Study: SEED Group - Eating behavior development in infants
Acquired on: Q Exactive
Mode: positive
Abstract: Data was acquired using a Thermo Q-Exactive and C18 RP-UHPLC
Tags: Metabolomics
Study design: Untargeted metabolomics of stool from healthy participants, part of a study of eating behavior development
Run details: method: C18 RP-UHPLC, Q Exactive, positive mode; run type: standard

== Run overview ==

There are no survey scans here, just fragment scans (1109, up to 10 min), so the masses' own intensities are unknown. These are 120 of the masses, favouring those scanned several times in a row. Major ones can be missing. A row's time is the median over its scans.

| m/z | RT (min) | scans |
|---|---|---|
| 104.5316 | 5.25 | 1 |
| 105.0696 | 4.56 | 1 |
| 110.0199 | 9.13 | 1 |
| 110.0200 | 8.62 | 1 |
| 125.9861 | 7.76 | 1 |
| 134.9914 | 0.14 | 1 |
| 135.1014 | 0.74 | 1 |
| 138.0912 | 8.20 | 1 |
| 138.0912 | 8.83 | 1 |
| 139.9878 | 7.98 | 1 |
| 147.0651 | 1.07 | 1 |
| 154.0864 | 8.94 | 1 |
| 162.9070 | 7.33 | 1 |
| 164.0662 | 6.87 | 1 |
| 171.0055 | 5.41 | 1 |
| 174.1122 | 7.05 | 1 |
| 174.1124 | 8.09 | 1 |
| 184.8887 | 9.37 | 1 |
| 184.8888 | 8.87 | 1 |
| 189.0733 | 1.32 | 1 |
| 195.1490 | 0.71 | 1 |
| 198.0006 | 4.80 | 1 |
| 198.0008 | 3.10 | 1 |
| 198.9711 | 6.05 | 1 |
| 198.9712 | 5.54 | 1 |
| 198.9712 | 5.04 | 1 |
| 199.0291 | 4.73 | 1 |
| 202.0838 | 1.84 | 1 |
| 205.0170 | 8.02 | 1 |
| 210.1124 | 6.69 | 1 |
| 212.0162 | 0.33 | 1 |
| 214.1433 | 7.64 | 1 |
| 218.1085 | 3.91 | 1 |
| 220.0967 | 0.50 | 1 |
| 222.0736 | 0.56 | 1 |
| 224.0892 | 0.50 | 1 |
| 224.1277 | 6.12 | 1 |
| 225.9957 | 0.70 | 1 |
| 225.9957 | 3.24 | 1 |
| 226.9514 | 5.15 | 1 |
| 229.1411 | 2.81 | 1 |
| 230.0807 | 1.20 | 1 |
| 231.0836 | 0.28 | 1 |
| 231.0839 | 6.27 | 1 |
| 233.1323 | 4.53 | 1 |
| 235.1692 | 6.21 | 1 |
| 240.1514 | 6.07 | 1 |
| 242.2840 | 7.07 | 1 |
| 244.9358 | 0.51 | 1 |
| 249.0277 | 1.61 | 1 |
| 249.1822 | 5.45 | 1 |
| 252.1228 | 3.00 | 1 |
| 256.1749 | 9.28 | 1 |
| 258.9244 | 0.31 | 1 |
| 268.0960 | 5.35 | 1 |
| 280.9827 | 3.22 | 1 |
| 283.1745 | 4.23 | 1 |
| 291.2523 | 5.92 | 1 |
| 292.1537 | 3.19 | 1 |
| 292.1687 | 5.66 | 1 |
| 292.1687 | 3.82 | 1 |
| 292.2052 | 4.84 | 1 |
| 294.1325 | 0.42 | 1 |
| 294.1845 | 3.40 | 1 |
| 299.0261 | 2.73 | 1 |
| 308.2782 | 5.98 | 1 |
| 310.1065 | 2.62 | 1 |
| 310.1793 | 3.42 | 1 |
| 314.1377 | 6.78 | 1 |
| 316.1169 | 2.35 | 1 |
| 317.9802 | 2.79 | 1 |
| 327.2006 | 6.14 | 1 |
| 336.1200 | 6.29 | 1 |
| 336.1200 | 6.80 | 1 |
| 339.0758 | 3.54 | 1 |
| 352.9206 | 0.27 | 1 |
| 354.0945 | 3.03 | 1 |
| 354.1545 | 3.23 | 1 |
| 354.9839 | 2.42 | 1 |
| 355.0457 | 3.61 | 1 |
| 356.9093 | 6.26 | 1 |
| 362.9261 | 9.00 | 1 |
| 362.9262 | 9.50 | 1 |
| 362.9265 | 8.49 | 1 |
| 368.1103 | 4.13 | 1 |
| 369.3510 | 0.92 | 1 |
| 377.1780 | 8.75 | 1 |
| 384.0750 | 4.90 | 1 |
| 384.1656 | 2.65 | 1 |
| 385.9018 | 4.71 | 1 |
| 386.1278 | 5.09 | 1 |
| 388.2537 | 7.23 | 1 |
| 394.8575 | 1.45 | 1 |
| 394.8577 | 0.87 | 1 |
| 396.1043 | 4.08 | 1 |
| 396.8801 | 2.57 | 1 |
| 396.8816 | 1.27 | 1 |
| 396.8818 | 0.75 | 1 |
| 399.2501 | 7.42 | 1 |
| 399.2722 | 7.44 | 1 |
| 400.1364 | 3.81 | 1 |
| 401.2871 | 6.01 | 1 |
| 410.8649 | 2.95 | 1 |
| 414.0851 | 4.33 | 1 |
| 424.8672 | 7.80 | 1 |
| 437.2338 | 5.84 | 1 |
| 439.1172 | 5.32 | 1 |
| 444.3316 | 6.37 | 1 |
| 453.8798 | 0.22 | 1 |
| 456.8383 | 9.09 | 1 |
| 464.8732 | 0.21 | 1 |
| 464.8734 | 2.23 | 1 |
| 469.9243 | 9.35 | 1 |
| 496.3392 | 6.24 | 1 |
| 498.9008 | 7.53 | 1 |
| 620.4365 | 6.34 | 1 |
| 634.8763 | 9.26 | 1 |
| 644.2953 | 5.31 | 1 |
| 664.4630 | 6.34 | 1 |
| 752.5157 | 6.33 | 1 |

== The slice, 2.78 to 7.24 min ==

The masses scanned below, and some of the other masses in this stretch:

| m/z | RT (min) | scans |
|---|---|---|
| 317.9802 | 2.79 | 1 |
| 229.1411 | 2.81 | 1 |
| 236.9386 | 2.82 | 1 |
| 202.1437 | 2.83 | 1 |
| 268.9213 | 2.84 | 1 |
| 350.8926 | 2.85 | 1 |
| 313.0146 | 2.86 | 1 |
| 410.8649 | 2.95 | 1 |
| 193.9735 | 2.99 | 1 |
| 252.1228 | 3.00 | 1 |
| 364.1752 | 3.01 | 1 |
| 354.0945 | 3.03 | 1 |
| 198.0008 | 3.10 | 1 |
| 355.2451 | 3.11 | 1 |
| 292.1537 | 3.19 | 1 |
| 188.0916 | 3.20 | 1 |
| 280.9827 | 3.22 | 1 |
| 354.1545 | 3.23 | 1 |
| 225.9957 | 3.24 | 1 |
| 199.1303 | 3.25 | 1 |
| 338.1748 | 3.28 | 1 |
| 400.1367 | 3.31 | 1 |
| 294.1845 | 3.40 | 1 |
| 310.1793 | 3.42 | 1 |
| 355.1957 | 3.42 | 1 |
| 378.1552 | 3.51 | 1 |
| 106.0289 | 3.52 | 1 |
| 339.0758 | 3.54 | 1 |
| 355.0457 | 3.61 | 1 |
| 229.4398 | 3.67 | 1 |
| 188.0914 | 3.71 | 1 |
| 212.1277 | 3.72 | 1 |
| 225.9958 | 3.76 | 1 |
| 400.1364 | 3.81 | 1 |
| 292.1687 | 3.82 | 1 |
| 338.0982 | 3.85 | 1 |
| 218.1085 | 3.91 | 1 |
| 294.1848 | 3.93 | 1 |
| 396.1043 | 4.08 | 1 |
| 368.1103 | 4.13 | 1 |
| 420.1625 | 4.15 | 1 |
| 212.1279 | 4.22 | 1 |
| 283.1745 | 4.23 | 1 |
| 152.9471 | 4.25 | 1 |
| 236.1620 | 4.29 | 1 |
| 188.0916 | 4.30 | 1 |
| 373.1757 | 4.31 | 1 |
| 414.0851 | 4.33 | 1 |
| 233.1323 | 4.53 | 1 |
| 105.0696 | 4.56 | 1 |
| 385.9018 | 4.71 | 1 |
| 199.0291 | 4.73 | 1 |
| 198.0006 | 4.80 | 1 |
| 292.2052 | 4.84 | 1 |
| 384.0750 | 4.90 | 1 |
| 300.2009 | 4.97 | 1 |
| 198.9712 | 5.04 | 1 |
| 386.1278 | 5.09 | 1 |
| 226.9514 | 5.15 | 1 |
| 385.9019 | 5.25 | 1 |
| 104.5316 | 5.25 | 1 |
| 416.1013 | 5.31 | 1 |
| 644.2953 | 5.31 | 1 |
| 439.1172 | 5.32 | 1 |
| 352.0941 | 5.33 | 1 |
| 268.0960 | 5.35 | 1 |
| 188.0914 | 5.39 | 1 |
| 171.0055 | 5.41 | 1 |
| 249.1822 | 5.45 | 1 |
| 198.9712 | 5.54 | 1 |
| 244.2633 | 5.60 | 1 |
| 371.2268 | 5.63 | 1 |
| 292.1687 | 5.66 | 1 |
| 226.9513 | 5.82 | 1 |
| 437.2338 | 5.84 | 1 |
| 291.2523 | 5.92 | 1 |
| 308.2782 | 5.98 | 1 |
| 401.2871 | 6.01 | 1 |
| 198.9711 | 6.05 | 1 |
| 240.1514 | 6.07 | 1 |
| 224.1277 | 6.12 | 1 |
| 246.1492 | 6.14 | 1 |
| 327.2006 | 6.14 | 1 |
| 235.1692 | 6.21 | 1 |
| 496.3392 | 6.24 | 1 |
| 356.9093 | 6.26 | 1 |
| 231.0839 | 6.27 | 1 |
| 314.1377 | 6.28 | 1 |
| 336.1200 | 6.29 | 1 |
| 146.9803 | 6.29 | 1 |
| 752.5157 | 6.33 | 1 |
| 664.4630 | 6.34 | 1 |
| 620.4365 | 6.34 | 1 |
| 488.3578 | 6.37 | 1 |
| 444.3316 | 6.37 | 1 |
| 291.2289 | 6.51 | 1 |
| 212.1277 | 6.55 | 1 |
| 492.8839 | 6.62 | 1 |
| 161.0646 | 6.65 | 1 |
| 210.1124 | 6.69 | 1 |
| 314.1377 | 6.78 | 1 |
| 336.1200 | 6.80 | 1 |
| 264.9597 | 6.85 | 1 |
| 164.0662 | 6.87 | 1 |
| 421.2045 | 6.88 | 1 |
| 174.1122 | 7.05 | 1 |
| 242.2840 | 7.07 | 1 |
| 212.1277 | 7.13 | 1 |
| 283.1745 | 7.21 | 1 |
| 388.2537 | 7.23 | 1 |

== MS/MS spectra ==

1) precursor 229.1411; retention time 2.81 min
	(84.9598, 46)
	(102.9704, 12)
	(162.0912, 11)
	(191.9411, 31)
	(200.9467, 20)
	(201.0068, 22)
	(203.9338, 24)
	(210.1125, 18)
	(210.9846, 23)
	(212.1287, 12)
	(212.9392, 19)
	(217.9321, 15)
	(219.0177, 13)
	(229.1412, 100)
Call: Unassigned.

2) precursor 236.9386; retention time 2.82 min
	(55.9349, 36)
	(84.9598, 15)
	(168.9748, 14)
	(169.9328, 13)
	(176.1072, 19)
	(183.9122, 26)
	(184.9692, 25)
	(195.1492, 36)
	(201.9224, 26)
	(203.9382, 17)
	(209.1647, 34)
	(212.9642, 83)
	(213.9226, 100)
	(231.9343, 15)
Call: Reads as inorganic or metal-containing ion. Confidence 0.80.

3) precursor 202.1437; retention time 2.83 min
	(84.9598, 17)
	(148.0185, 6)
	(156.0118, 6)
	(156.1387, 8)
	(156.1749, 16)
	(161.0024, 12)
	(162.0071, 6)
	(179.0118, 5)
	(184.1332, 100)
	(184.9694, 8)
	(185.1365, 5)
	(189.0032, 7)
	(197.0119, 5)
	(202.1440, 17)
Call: Neutral losses: H2O to 184.1332. Ion formula probably C10H20NO3+. Confidence 0.88.

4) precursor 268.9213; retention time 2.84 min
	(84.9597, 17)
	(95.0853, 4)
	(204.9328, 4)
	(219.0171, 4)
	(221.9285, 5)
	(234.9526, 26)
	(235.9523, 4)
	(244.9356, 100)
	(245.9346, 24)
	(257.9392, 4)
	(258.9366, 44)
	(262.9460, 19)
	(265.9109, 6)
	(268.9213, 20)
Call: Reads as inorganic or metal-containing ion. Confidence 0.80.

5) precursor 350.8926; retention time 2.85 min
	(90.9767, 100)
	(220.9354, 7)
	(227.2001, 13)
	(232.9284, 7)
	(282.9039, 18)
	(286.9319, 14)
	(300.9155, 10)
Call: Reads as inorganic or metal-containing ion. Confidence 0.80.

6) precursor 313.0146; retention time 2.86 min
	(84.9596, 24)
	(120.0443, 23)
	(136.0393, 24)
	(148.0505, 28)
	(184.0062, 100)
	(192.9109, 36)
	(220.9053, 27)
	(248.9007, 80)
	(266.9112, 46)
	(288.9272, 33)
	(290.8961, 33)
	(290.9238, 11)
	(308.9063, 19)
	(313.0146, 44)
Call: C11H10ClN4O3S+; most likely C11H9ClN4O3S as [M+H]+. No structure assigned. Some main peaks are unassigned, so the spectrum may be mixed.

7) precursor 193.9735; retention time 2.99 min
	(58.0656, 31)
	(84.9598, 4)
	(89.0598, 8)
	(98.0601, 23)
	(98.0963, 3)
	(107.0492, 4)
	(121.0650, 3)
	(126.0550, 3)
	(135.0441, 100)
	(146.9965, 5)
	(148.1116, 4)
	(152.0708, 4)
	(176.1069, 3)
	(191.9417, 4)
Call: No confident match or formula.

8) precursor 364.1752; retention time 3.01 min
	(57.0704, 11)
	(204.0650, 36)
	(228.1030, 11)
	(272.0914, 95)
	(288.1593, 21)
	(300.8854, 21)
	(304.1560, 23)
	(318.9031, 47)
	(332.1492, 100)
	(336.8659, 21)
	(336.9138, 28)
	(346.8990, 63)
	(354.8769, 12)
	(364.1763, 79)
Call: Neutral losses: CH4O to 332.1492. Low-mass fragments fit 57.0704 C4H9+.

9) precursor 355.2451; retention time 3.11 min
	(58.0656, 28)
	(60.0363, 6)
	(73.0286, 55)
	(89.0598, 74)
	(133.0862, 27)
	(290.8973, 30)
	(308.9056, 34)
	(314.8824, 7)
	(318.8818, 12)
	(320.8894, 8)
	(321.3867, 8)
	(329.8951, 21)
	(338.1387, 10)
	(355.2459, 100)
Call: Low-mass fragments fit 133.0862 C6H13O3+, 89.0598 C4H9O2+, 73.0286 C3H5O2+, 58.0656 C3H8N+. Commonly read as 133.0862 (polyethylene glycol unit), 89.0598 (polyethylene glycol unit), though other structures fit.

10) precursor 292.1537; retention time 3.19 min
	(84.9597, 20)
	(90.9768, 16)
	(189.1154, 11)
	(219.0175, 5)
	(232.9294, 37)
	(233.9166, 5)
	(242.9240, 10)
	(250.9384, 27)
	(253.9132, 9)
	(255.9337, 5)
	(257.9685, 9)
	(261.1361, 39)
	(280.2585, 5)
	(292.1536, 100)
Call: Composition C16H22NO4+; not identified further. This scan alone may not settle the call.

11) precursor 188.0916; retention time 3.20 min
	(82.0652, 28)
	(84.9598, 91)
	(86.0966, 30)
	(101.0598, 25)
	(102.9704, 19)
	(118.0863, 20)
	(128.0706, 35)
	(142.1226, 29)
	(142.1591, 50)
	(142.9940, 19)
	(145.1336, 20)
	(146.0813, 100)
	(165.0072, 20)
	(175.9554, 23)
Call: Neutral losses: C2H2O to 146.0813, C2H4O2 to 128.0706. Ion formula probably C8H14NO4+.

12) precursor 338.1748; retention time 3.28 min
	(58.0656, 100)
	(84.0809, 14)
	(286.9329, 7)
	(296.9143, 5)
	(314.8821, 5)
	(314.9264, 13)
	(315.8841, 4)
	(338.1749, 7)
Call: Tentatively Olopatadine, CN(C)CCC=C1c2ccccc2COc2ccc(CC(=O)O)cc21 or a related isomer (C21H23NO3, [M+H]+). Confidence 0.63.
Chance of each structure for C21H23NO3 [M+H]+:
Olopatadine, CN(C)CCC=C1c2ccccc2COc2ccc(CC(=O)O)cc21 (0.46)
other (0.54)

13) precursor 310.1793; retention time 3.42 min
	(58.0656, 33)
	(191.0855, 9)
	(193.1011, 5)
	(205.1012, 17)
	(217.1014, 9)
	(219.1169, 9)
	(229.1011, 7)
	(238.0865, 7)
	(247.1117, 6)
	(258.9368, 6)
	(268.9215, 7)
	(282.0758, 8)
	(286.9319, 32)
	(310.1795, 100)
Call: Neutral losses: C3H9NO2 to 219.1169. Low-mass fragments fit 58.0656 C3H8N+.

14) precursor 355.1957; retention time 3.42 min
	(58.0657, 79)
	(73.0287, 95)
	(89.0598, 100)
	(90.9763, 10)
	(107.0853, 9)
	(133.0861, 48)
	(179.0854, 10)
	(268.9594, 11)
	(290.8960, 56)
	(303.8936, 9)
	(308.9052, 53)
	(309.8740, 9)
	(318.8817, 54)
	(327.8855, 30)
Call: Ion formula probably C15H31O9+. Another ion of the same compound would help confirm this.

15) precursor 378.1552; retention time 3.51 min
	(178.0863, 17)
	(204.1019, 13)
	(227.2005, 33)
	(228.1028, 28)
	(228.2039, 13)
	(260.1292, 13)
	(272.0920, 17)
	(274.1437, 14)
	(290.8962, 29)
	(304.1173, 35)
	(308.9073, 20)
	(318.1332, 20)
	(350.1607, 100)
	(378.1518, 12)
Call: Neutral losses: CO to 350.1607, C2H4O2 to 318.1332. C19H24NO7+; most likely C19H23NO7 as [M+H]+. No structure assigned. Confidence 0.87.

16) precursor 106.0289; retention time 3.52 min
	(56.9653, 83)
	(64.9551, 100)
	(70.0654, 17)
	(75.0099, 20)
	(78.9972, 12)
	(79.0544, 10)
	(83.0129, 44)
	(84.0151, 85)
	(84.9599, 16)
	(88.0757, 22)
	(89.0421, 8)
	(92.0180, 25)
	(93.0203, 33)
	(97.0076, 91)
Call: No confident match or formula.

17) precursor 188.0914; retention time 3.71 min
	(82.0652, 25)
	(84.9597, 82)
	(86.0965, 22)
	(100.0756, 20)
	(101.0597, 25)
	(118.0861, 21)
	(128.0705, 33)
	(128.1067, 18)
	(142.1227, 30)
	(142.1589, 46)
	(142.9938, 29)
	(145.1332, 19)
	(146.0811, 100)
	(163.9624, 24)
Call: Neutral losses: C2H2O to 146.0811, C2H4O2 to 128.0705. Ion formula probably C8H14NO4+.

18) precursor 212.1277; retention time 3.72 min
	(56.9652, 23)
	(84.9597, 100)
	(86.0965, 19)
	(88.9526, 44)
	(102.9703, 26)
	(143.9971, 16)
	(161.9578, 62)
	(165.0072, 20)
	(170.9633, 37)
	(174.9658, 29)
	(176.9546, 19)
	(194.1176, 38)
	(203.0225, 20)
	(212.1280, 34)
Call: Neutral losses: H2O to 194.1176. C11H18NO3+; most likely C11H17NO3 as [M+H]+. No structure assigned. Some main peaks are unassigned, so the spectrum may be mixed.

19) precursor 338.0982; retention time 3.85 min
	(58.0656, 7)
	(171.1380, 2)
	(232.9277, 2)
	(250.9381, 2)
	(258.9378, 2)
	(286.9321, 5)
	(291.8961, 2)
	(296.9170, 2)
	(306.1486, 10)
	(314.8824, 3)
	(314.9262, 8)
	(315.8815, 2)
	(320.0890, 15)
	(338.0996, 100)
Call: Neutral losses: H2O to 320.0890. Composition C17H17NNaO5+; not identified further. Another ion of the same compound would help confirm this.

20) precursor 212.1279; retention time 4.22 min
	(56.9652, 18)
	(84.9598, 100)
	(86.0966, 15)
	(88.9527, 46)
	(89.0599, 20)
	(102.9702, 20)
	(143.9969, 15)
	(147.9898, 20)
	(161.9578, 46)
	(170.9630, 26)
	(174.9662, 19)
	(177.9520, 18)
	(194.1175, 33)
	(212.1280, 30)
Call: Neutral losses: H2O to 194.1175. Ion formula probably C11H18NO3+. Some main peaks are unassigned, so the spectrum may be mixed.

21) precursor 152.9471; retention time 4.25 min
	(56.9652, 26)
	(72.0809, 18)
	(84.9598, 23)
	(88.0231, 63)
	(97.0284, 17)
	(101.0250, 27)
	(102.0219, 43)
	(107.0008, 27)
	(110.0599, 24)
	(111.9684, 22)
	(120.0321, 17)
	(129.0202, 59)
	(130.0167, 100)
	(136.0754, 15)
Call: No confident match or formula.

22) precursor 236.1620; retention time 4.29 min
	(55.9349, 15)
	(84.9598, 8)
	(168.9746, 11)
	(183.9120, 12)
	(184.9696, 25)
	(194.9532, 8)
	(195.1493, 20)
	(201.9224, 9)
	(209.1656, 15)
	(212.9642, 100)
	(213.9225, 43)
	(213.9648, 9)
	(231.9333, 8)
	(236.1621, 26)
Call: Composition C12H23NNaO2+; not identified further. Another ion of the same compound would help confirm this. Some main peaks are unassigned, so the spectrum may be mixed.

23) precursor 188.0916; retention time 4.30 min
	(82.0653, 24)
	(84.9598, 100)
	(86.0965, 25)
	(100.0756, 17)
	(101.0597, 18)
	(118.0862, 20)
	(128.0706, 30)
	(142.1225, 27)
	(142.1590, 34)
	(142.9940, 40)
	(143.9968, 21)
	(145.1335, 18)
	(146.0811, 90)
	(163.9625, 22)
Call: Neutral losses: C2H2O to 146.0811, C2H4O2 to 128.0706. Ion formula probably C8H14NO4+. Some main peaks are unassigned, so the spectrum may be mixed.

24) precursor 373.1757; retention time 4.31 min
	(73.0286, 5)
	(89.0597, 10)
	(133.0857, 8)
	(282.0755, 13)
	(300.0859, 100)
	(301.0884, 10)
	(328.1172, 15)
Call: Neutral losses: C2H7N to 328.1172. Low-mass fragments fit 89.0597 C4H9O2+. Tentative formulas, best first: C20H25N2O5+, score 0.76. Top candidate: [M+H]+ of C20H24N2O5.

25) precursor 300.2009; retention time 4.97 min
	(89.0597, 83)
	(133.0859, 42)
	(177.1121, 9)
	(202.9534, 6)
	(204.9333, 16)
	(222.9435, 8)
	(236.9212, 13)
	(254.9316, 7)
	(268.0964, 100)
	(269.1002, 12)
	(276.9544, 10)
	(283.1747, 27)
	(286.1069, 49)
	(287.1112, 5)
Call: Neutral losses: NH3 to 283.1747. Composition C12H30NO7+; not identified further. Some main peaks are unassigned, so the spectrum may be mixed.

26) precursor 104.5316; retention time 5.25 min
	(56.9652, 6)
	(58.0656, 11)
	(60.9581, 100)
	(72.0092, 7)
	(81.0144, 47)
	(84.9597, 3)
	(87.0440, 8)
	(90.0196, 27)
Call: Unassigned.

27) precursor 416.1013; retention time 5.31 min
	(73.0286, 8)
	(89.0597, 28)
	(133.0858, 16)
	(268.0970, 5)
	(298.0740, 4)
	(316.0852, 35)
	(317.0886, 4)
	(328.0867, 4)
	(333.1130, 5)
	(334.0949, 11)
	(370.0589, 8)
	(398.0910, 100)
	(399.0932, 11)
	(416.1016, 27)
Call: Neutral losses: H2O to 398.0910. Low-mass fragments fit 133.0858 C6H13O3+, 89.0597 C4H9O2+, 73.0286 C3H5O2+. Commonly read as 133.0858 (polyethylene glycol unit), 89.0597 (polyethylene glycol unit), though other structures fit. Tentative formulas, best first: C17H24NO7P2+, score 0.33.

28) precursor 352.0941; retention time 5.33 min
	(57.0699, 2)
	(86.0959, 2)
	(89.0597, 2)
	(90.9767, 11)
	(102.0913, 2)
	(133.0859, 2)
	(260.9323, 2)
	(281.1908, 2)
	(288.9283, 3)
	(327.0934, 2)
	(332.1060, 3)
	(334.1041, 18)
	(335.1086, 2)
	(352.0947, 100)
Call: Low-mass fragments fit 133.0859 C6H13O3+, 102.0913 C5H12NO+, 89.0597 C4H9O2+, 86.0959 C5H12N+, 57.0699 C4H9+.

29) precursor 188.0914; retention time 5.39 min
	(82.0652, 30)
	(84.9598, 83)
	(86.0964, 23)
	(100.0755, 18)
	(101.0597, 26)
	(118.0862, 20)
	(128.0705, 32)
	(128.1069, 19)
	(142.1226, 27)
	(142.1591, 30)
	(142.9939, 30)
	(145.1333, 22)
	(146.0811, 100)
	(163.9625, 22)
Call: Neutral losses: C2H2O to 146.0811, C2H4O2 to 128.0705. Ion formula probably C8H14NO4+.

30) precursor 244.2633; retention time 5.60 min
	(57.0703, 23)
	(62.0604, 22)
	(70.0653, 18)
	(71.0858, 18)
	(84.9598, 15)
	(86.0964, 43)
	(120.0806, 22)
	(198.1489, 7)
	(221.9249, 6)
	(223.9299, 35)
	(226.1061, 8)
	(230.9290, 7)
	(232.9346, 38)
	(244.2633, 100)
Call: Ion formula probably C15H34NO+.

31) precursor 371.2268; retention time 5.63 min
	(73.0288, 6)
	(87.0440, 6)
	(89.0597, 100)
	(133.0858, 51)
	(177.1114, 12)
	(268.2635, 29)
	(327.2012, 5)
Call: Likely Octaethylene glycol, OCCOCCOCCOCCOCCOCCOCCOCCO (C16H34O9, [M+H]+). Confidence 0.89. Likely class: Organooxygen compounds.
Chance of each structure for C16H34O9 [M+H]+:
Octaethylene glycol, OCCOCCOCCOCCOCCOCCOCCOCCO (0.89)
other (0.11)

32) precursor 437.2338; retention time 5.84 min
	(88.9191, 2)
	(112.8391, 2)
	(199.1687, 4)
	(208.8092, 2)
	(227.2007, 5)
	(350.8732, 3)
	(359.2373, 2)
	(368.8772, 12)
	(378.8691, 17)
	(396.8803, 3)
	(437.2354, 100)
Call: Composition C18H38NaO10+; not identified further. Another ion of the same compound would help confirm this.

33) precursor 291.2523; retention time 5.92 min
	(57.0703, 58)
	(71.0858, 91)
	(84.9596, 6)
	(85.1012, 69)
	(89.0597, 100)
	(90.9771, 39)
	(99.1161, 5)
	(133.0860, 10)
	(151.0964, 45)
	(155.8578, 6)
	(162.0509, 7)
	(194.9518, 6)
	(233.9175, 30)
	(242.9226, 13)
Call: Likely 2-[2-(2-decoxyethoxy)ethoxy]ethanol, CCCCCCCCCCOCCOCCOCCO or a close isomer (C16H34O4, [M+H]+). Confidence 0.72. Likely class: Organooxygen compounds.

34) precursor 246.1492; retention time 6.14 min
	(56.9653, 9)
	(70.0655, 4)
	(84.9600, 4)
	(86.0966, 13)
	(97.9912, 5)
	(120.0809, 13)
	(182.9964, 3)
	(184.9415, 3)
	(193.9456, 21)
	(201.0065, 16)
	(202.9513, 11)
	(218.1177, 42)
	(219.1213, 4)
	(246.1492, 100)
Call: Neutral losses: C2H4 to 218.1177. Ion formula probably C15H20NO2+. Confidence 0.82.
Chance of each structure for C15H21NO3 [M+H-H2O]+:
Hydroxypethidine, CCOC(=O)C1(c2cccc(O)c2)CCN(C)CC1 (0.12)
other (0.88)

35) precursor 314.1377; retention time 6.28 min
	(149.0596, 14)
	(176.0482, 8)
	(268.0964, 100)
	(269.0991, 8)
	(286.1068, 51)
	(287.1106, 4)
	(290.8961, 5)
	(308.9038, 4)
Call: Neutral losses: C2H4 to 286.1068, C2H6O to 268.0964. Tentatively Coumarin 314, CCOC(=O)c1cc2cc3c4c(c2oc1=O)CCCN4CCC3 (C18H19NO4, [M+H]+). Confidence 0.56. Likely class: Coumarins and derivatives.
Chance of each structure for C18H19NO4 [M+H]+:
Coumarin 314, CCOC(=O)c1cc2cc3c4c(c2oc1=O)CCCN4CCC3 (0.56)
other (0.44)

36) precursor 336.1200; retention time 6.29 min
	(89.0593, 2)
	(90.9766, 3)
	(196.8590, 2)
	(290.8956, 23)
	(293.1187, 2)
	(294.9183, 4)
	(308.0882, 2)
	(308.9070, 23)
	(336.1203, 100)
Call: Comes out with scan 35, and the two masses fit one molecule, C18H19NO4, as [M+H]+ there and [M+Na]+ here. The ion is then C18H19NNaO4+.

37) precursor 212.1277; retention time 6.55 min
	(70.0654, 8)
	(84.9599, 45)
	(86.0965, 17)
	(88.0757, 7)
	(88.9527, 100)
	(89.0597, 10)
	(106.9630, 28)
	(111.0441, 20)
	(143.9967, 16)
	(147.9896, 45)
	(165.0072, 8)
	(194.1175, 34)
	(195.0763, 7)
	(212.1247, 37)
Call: Neutral losses: H2O to 194.1175. Ion formula probably C11H18NO3+. Some main peaks are unassigned, so the spectrum may be mixed.

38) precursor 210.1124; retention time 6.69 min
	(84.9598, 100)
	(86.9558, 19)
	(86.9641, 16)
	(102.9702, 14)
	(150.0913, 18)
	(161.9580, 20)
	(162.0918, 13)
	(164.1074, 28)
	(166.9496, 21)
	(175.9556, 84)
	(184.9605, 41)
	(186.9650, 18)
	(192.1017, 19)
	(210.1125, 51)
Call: Neutral losses: H2O to 192.1017, CH2O2 to 164.1074, C2H4O2 to 150.0913. Ion formula probably C11H16NO3+. Some main peaks are unassigned, so the spectrum may be mixed.

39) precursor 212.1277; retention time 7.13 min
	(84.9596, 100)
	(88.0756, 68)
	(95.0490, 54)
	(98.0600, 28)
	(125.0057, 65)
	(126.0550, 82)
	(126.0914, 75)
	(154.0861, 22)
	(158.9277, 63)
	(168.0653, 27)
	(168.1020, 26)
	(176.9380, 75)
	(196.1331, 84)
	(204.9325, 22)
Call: Ion formula probably C11H18NO3+. Confidence 0.87.

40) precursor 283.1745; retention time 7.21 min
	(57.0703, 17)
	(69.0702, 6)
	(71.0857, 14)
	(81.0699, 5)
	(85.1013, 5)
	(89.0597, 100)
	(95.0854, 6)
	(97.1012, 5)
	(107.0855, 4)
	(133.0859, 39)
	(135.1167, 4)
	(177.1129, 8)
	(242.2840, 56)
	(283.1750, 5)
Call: Likely Hexaethylene glycol, OCCOCCOCCOCCOCCOCCO or a close isomer (C12H26O7, [M+H]+). Confidence 0.83. Likely class: Organooxygen compounds.
Chance of each structure for C12H26O7 [M+H]+:
Hexaethylene glycol, OCCOCCOCCOCCOCCOCCO (0.43)
other (0.57)

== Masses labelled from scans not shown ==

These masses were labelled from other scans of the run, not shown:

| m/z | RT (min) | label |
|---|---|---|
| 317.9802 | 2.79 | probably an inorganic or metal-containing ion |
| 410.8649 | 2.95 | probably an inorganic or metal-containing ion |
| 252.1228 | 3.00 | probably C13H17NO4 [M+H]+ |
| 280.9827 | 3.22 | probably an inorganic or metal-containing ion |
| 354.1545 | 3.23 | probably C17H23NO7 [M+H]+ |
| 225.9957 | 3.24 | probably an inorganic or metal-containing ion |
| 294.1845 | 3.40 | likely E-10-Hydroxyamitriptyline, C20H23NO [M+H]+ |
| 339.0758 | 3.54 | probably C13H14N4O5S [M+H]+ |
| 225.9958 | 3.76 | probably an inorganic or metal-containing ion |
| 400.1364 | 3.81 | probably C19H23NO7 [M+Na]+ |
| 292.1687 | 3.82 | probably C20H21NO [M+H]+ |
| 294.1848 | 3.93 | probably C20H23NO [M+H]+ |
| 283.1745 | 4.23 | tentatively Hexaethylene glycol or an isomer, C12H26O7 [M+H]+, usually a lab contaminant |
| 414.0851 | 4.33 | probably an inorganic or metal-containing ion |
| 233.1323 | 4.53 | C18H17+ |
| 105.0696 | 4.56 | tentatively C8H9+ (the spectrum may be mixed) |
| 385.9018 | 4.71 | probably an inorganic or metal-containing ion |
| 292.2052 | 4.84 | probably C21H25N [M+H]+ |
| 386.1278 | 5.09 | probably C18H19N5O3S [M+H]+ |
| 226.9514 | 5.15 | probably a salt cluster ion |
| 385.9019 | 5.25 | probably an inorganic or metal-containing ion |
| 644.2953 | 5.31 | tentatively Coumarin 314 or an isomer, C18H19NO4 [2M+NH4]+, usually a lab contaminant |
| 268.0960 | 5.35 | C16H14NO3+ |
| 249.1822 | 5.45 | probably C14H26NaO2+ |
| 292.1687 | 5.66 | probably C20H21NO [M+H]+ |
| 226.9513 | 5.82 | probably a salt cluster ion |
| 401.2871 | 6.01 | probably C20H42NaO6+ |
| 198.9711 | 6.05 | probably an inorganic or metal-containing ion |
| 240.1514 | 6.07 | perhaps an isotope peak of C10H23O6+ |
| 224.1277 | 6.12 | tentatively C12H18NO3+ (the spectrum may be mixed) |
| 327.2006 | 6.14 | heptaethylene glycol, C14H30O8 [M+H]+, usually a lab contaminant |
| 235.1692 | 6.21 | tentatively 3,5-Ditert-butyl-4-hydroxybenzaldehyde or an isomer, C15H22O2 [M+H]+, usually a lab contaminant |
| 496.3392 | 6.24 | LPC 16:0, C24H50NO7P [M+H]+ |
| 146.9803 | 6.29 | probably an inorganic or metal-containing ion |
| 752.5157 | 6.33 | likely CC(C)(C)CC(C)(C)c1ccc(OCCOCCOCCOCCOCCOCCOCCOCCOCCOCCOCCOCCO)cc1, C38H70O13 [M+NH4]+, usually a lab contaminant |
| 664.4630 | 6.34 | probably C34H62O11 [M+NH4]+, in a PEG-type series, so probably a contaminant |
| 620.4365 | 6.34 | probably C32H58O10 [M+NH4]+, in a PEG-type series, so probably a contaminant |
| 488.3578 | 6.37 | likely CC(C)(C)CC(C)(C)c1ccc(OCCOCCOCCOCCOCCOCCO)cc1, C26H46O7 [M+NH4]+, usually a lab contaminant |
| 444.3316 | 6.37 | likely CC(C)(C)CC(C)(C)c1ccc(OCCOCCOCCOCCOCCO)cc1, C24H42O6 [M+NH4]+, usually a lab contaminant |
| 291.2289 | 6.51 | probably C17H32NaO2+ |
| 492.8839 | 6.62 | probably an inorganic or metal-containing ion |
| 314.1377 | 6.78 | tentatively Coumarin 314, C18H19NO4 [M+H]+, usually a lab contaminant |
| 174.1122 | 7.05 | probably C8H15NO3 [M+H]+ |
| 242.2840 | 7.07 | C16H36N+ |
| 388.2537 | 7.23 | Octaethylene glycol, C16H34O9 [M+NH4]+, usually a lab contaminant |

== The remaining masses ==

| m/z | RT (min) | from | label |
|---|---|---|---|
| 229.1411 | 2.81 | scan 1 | not assigned |
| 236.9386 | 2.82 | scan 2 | probably an inorganic or metal-containing ion |
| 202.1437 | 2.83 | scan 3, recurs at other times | tentatively C10H20NO3+ (perhaps background, or a peak's tail) |
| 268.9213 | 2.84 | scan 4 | probably an inorganic or metal-containing ion |
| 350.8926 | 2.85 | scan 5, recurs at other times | probably an inorganic or metal-containing ion (perhaps background, or a peak's tail) |
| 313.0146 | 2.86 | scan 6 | probably C11H9ClN4O3S [M+H]+ (the spectrum may be mixed) |
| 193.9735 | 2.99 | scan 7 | not assigned |
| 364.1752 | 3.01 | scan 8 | not assigned |
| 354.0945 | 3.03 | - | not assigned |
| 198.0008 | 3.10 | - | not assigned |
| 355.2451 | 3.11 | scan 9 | not assigned |
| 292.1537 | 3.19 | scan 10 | probably C16H22NO4+ |
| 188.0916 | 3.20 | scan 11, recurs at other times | tentatively C8H14NO4+ (perhaps background, or a peak's tail) |
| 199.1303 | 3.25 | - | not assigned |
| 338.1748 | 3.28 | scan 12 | tentatively Olopatadine or an isomer, C21H23NO3 [M+H]+ |
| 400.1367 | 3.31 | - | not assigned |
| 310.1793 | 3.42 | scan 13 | not assigned |
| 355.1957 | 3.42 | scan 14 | tentatively C15H31O9+ |
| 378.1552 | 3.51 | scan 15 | probably C19H23NO7 [M+H]+ |
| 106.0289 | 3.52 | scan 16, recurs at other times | not assigned (perhaps background, or a peak's tail) |
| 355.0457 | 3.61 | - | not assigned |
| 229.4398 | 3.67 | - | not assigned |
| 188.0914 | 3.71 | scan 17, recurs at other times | tentatively C8H14NO4+ (perhaps background, or a peak's tail) |
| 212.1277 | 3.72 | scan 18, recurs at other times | probably C11H17NO3 [M+H]+ (the spectrum may be mixed) (perhaps background, or a peak's tail) |
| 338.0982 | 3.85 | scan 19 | probably C17H17NNaO5+ |
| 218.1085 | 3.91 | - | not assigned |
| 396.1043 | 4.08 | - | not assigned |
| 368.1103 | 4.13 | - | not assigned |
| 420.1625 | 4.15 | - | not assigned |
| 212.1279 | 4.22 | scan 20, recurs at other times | tentatively C11H18NO3+ (the spectrum may be mixed) (perhaps background, or a peak's tail) |
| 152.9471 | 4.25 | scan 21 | not assigned |
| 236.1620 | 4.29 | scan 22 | probably C12H23NNaO2+ (the spectrum may be mixed) |
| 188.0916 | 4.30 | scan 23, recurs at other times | tentatively C8H14NO4+ (the spectrum may be mixed) (perhaps background, or a peak's tail) |
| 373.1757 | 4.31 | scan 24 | not assigned |
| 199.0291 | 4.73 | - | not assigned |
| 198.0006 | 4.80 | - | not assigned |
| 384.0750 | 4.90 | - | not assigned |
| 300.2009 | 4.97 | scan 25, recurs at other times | probably C12H30NO7+ (the spectrum may be mixed) (perhaps background, or a peak's tail) |
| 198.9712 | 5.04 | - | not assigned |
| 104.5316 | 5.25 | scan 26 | not assigned |
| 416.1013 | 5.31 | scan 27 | not assigned |
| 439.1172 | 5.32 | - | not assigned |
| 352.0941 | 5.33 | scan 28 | not assigned |
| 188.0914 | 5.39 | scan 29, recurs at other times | tentatively C8H14NO4+ (perhaps background, or a peak's tail) |
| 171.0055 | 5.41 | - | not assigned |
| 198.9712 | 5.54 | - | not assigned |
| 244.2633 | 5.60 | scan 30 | tentatively C15H34NO+ |
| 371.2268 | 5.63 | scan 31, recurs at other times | likely Octaethylene glycol, C16H34O9 [M+H]+, usually a lab contaminant (perhaps background, or a peak's tail) |
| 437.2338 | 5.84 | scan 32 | probably C18H38NaO10+ |
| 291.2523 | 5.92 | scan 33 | likely 2-[2-(2-decoxyethoxy)ethoxy]ethanol or an isomer, C16H34O4 [M+H]+, usually a lab contaminant |
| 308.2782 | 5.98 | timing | probably [M+NH4]+ of the molecule that gives 291.2523 (likely 2-[2-(2-decoxyethoxy)ethoxy]ethanol or an isomer), usually a lab contaminant |
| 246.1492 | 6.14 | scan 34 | tentatively C15H20NO2+ |
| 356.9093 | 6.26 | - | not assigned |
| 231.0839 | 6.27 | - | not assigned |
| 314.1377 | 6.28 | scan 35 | tentatively Coumarin 314, C18H19NO4 [M+H]+, usually a lab contaminant |
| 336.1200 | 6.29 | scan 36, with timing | probably [M+Na]+ of the molecule that gives 314.1377 (tentatively Coumarin 314), usually a lab contaminant |
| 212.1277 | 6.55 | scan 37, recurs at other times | tentatively C11H18NO3+ (the spectrum may be mixed) (perhaps background, or a peak's tail) |
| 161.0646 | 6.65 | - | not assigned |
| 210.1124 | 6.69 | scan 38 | tentatively C11H16NO3+ (the spectrum may be mixed) |
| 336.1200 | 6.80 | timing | probably [M+Na]+ of the molecule that gives 314.1377 (tentatively Coumarin 314), usually a lab contaminant |
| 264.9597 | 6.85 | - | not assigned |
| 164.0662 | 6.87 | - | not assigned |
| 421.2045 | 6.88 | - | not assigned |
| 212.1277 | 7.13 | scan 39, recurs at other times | tentatively C11H18NO3+ (perhaps background, or a peak's tail) |
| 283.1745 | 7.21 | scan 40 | likely Hexaethylene glycol or an isomer, C12H26O7 [M+H]+, usually a lab contaminant |

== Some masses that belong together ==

- At 5.92 min, 2 masses probably come from one molecule, likely 2-[2-(2-decoxyethoxy)ethoxy]ethanol or an isomer (C16H34O4), usually a lab contaminant: 291.2523 [M+H]+ and 308.2782 [M+NH4]+.
- At 6.28 min, 2 masses probably come from one molecule, tentatively Coumarin 314 (C18H19NO4), usually a lab contaminant: 314.1377 [M+H]+ and 336.1200 [M+Na]+.
- At 6.78 min, 2 masses probably come from one molecule, tentatively Coumarin 314 (C18H19NO4), usually a lab contaminant: 314.1377 [M+H]+ and 336.1200 [M+Na]+.